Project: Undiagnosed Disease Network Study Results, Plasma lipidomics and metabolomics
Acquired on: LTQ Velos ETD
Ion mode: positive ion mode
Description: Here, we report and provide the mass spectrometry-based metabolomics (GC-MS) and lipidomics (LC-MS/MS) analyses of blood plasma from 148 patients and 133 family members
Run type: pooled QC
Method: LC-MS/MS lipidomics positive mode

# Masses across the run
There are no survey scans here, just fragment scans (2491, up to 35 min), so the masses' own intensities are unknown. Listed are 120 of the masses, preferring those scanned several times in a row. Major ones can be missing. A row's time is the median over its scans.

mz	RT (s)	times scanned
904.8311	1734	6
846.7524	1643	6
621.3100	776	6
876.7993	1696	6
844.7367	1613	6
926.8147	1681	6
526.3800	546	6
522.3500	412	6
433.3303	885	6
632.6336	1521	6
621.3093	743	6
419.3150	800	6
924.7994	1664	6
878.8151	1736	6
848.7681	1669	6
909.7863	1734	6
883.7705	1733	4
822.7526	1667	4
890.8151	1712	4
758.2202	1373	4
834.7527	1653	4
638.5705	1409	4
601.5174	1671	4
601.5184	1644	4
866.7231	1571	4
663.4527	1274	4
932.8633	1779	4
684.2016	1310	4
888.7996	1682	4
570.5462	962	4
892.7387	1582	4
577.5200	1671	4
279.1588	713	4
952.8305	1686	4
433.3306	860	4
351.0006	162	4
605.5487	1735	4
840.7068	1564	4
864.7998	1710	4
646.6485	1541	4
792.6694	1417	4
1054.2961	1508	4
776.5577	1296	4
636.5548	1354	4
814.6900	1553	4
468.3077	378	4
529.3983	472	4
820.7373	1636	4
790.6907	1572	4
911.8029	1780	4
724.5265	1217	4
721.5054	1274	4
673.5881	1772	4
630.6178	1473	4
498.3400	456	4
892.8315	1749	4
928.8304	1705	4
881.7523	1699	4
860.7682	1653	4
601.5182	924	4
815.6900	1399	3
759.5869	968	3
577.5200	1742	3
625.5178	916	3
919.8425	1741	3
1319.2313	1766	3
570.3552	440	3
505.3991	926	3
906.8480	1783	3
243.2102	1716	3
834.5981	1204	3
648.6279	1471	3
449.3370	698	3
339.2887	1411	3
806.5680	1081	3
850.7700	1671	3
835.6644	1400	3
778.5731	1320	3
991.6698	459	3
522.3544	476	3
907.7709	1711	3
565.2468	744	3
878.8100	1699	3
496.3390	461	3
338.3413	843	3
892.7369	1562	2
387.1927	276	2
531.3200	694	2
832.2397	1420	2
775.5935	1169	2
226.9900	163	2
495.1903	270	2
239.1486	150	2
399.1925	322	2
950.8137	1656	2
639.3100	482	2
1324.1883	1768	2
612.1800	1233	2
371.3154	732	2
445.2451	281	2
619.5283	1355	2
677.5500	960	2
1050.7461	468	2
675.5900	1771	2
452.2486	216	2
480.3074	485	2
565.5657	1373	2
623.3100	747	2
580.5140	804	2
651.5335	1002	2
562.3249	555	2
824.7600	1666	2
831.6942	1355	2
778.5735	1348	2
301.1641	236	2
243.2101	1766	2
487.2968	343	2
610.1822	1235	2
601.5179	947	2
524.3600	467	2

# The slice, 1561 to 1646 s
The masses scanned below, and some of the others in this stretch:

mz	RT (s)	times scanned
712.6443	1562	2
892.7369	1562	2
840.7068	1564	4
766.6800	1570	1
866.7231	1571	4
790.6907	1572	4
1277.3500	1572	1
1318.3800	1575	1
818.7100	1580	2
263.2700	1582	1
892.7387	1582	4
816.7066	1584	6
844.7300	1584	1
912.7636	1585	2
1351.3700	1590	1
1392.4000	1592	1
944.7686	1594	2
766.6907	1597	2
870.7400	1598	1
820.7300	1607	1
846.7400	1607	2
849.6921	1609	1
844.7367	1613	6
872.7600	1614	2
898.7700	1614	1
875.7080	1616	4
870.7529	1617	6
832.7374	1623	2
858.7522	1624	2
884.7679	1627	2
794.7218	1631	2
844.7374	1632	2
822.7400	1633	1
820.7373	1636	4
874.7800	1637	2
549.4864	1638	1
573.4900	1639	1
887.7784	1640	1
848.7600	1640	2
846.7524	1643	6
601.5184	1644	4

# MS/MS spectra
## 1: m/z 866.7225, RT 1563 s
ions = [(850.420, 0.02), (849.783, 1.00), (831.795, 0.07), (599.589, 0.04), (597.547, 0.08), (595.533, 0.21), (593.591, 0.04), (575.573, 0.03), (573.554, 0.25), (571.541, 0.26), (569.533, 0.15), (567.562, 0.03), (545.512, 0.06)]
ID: Best ion formula, uncertain: C55H96NO6+. Some main peaks are unassigned, so the spectrum may be mixed.

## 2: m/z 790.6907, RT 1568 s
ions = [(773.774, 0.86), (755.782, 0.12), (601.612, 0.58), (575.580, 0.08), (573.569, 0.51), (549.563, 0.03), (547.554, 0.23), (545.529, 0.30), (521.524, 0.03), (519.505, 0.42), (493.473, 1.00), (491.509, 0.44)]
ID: Best ion formula, uncertain: C49H92NO6+. This scan alone may not settle the call.

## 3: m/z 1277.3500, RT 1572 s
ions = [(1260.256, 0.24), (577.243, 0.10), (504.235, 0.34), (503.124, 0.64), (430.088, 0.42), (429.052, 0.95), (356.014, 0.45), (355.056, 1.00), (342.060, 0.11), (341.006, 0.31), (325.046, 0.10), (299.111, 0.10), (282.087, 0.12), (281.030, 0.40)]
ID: Likely siloxane background ion. This scan alone may not settle the call. Estimated probability 0.93.

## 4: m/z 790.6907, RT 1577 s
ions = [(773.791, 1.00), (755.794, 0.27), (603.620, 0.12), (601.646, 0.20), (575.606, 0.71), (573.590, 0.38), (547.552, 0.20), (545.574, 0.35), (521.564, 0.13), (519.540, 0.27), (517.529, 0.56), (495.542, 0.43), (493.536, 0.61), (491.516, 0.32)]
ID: Best ion formula, uncertain: C49H92NO6+.

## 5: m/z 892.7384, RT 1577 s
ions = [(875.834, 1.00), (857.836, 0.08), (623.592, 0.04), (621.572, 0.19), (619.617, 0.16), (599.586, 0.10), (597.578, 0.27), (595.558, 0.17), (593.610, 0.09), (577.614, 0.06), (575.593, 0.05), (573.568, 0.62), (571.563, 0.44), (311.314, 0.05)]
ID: Composition C57H98NO6+; not identified further. This scan alone may not settle the call.

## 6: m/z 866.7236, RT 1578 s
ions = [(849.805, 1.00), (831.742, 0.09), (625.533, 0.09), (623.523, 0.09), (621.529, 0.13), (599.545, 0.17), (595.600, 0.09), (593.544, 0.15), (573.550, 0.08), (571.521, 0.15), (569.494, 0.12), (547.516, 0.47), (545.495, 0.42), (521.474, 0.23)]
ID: Best ion formula, uncertain: C55H96NO6+. This scan alone may not settle the call.

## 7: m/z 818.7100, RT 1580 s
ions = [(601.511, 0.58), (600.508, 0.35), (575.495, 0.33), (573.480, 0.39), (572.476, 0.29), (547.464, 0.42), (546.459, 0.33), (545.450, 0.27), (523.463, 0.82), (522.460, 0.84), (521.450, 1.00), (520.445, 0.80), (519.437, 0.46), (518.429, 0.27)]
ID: Best ion formula, uncertain: C51H94NO6+. The selected precursor is its M+2 isotope peak.

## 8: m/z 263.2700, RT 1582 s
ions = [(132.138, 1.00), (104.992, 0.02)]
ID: Best ion formula, uncertain: C14H35N2O2+. Estimated probability 0.74.
Annotated peaks: 132.138 C7H18NO+

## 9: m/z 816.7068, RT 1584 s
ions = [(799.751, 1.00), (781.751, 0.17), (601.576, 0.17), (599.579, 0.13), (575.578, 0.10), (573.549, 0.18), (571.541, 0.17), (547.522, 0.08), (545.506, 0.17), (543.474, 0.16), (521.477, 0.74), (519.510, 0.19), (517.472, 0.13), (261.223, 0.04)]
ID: Best ion formula, uncertain: C51H94NO6+.

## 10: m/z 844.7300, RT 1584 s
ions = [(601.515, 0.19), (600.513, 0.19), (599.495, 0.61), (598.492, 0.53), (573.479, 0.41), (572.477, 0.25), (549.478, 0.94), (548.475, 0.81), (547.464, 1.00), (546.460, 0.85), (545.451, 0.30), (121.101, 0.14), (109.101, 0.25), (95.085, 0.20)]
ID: Best ion formula, uncertain: C53H96NO6+. The selected precursor is its M+2 isotope peak.

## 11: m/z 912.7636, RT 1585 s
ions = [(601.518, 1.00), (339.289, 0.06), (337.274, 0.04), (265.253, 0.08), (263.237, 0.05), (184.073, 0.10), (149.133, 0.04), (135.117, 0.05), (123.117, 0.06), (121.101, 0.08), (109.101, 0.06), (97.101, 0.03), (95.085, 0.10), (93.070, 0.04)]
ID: Best ion formula, uncertain: C57H102NO7+.
Annotated peaks: 95.085 C7H11+; 109.101 C8H13+; 121.101 C9H13+; 123.117 C9H15+; 135.117 C10H15+; 263.237 C18H31O+; 265.253 C18H33O+; 339.289 C21H39O3+; 601.518 C39H69O4+

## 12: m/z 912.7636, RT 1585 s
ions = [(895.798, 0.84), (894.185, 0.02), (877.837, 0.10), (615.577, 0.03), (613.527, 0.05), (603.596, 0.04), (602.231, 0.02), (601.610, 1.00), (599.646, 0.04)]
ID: Best ion formula, uncertain: C57H102NO7+. This scan alone may not settle the call.

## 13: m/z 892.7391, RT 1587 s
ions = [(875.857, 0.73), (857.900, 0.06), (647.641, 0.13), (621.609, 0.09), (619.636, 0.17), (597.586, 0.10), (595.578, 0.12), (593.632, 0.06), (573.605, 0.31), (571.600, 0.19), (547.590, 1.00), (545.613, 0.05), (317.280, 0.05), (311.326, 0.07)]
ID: Best ion formula, uncertain: C57H98NO6+. This scan alone may not settle the call.

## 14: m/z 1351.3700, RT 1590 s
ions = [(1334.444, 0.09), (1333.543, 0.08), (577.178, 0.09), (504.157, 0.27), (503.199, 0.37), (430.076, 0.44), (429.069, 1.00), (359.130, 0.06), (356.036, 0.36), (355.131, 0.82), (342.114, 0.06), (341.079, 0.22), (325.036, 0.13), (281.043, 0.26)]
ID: Likely siloxane background ion. This scan alone may not settle the call. Estimated probability 0.93.

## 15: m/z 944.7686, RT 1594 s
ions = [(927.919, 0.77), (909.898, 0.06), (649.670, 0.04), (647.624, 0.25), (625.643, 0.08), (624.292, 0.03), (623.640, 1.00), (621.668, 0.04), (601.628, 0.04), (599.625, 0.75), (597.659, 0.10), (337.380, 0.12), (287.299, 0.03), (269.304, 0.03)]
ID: Best ion formula, uncertain: C61H102NO6+. This scan alone may not settle the call.

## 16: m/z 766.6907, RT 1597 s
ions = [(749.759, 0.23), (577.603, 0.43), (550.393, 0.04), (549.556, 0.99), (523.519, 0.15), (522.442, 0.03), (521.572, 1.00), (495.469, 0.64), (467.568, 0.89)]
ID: Best ion formula, uncertain: C47H92NO6+. This scan alone may not settle the call.

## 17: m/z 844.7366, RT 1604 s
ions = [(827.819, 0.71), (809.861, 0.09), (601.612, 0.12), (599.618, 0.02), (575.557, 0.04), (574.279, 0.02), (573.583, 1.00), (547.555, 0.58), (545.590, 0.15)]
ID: Best ion formula, uncertain: C53H98NO6+. This scan alone may not settle the call.

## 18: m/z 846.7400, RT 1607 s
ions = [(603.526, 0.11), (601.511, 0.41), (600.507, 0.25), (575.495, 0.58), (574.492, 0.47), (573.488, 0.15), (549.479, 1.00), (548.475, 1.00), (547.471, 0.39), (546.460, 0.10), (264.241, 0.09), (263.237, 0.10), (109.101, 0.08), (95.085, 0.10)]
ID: Fragments with one fitting formula: 109.101 C8H13+, 95.085 C7H11+.

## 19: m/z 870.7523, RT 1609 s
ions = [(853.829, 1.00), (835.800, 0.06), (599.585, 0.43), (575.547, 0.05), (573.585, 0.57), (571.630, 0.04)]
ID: Composition C55H100NO6+; not identified further. This scan alone may not settle the call. Some main peaks are unassigned, so the spectrum may be mixed.

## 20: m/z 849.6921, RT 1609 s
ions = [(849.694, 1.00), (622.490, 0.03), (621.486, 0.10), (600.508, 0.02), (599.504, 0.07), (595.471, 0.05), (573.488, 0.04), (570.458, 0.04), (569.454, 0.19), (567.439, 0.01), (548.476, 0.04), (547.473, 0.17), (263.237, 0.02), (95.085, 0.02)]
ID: Best ion formula, uncertain: C53H94NaO6+.
Annotated peaks: 95.085 C7H11+; 263.237 C18H31O+; 547.473 C35H63O4+; 573.488 C37H65O4+; 599.504 C39H67O4+; 621.486 C39H66NaO4+; 849.694 precursor

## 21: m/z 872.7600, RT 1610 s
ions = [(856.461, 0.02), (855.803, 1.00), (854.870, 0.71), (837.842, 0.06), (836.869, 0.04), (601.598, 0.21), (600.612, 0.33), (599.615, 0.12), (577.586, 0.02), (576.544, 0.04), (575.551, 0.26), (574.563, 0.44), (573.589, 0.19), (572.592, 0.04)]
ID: Composition C55H100NO6+; not identified further. The selected precursor is its M+2 isotope peak.

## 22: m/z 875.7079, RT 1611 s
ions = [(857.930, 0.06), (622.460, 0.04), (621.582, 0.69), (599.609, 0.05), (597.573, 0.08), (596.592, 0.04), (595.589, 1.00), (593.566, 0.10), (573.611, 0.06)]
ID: Composition C55H96NaO6+; not identified further. This scan alone may not settle the call.

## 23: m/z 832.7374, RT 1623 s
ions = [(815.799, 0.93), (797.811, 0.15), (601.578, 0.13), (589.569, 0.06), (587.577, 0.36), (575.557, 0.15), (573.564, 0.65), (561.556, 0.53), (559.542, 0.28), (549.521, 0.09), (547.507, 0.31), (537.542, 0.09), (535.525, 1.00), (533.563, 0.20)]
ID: Best ion formula, uncertain: C52H98NO6+.

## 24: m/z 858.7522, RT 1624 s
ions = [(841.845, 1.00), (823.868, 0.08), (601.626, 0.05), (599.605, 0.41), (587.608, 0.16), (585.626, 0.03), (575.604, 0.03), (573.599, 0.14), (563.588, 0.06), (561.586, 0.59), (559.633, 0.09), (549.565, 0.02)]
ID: Best ion formula, uncertain: C54H100NO6+. This scan alone may not settle the call.

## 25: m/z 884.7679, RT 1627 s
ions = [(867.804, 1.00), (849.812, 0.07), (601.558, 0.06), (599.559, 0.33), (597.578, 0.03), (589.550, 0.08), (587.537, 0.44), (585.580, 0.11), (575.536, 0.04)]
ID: Best ion formula, uncertain: C56H102NO6+. Some main peaks are unassigned, so the spectrum may be mixed.

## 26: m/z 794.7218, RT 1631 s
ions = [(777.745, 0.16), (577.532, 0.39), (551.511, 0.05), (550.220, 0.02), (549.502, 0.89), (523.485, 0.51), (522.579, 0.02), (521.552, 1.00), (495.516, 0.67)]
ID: Best ion formula, uncertain: C49H96NO6+. This scan alone may not settle the call.

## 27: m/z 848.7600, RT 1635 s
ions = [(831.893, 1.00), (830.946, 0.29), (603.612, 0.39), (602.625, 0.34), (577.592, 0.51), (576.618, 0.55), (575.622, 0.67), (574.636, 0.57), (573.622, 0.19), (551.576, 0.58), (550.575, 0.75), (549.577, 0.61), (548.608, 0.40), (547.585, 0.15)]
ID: Best ion formula, uncertain: C53H100NO6+. The selected precursor is its M+2 isotope peak.

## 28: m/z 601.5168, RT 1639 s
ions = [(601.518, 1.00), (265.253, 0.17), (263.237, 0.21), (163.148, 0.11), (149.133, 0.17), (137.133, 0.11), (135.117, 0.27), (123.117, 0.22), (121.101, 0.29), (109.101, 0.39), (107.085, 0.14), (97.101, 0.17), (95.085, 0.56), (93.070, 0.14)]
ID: Likely formula C39H70O5 ([M+H-H2O]+, ion C39H69O4+). Estimated probability 0.85.
Annotated peaks: 93.070 C7H9+; 95.085 C7H11+; 97.101 C7H13+; 107.085 C8H11+; 109.101 C8H13+; 121.101 C9H13+; 123.117 C9H15+; 135.117 C10H15+; 137.133 C10H17+; 149.133 C11H17+; 163.148 C12H19+; 263.237 C18H31O+; 265.253 C18H33O+; 601.518 precursor

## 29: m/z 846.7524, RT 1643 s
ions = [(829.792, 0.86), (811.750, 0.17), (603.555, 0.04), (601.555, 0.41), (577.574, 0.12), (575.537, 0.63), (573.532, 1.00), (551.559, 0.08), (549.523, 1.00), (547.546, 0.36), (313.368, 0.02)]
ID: Best ion formula, uncertain: C53H100NO6+. Estimated probability 0.80.
Annotated peaks: 547.546 C37H71O2+; 549.523 C36H69O3+; 601.555 C40H73O3+; 603.555 C36H75O6+

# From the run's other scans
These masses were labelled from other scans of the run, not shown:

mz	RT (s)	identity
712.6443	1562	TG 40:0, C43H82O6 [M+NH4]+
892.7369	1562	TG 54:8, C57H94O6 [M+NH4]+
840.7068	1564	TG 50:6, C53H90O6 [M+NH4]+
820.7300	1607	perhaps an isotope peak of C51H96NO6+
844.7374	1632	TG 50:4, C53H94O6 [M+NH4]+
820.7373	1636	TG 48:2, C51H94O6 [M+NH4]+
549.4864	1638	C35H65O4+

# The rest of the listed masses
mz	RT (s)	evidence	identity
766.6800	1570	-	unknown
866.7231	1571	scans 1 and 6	tentatively C55H96NO6+ (the spectrum may be mixed)
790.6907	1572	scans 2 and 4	tentatively C49H92NO6+
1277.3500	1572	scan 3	probably a siloxane background ion
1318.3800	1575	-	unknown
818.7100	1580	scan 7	perhaps an isotope peak of C51H94NO6+
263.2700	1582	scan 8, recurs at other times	tentatively C14H35N2O2+ (perhaps background, or a peak's tail)
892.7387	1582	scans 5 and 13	probably C57H98NO6+
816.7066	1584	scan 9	tentatively C51H94NO6+
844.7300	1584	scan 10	perhaps an isotope peak of C53H96NO6+
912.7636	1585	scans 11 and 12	tentatively C57H102NO7+
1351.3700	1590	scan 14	probably a siloxane background ion
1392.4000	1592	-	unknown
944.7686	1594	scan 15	tentatively C61H102NO6+
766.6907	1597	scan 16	tentatively C47H92NO6+
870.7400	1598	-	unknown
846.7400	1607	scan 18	unknown
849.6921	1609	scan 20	tentatively C53H94NaO6+
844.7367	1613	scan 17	tentatively C53H98NO6+
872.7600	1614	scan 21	perhaps an isotope peak of C55H100NO6+
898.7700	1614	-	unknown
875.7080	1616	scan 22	probably C55H96NaO6+
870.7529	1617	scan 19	probably C55H100NO6+ (the spectrum may be mixed)
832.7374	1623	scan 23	tentatively C52H98NO6+
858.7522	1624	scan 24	tentatively C54H100NO6+
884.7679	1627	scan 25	tentatively C56H102NO6+ (the spectrum may be mixed)
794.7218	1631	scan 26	tentatively C49H96NO6+
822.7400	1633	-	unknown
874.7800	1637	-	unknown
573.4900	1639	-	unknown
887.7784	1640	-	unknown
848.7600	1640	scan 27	perhaps an isotope peak of C53H100NO6+
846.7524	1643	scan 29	tentatively C53H100NO6+
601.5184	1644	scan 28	probably C39H70O5 [M+H-H2O]+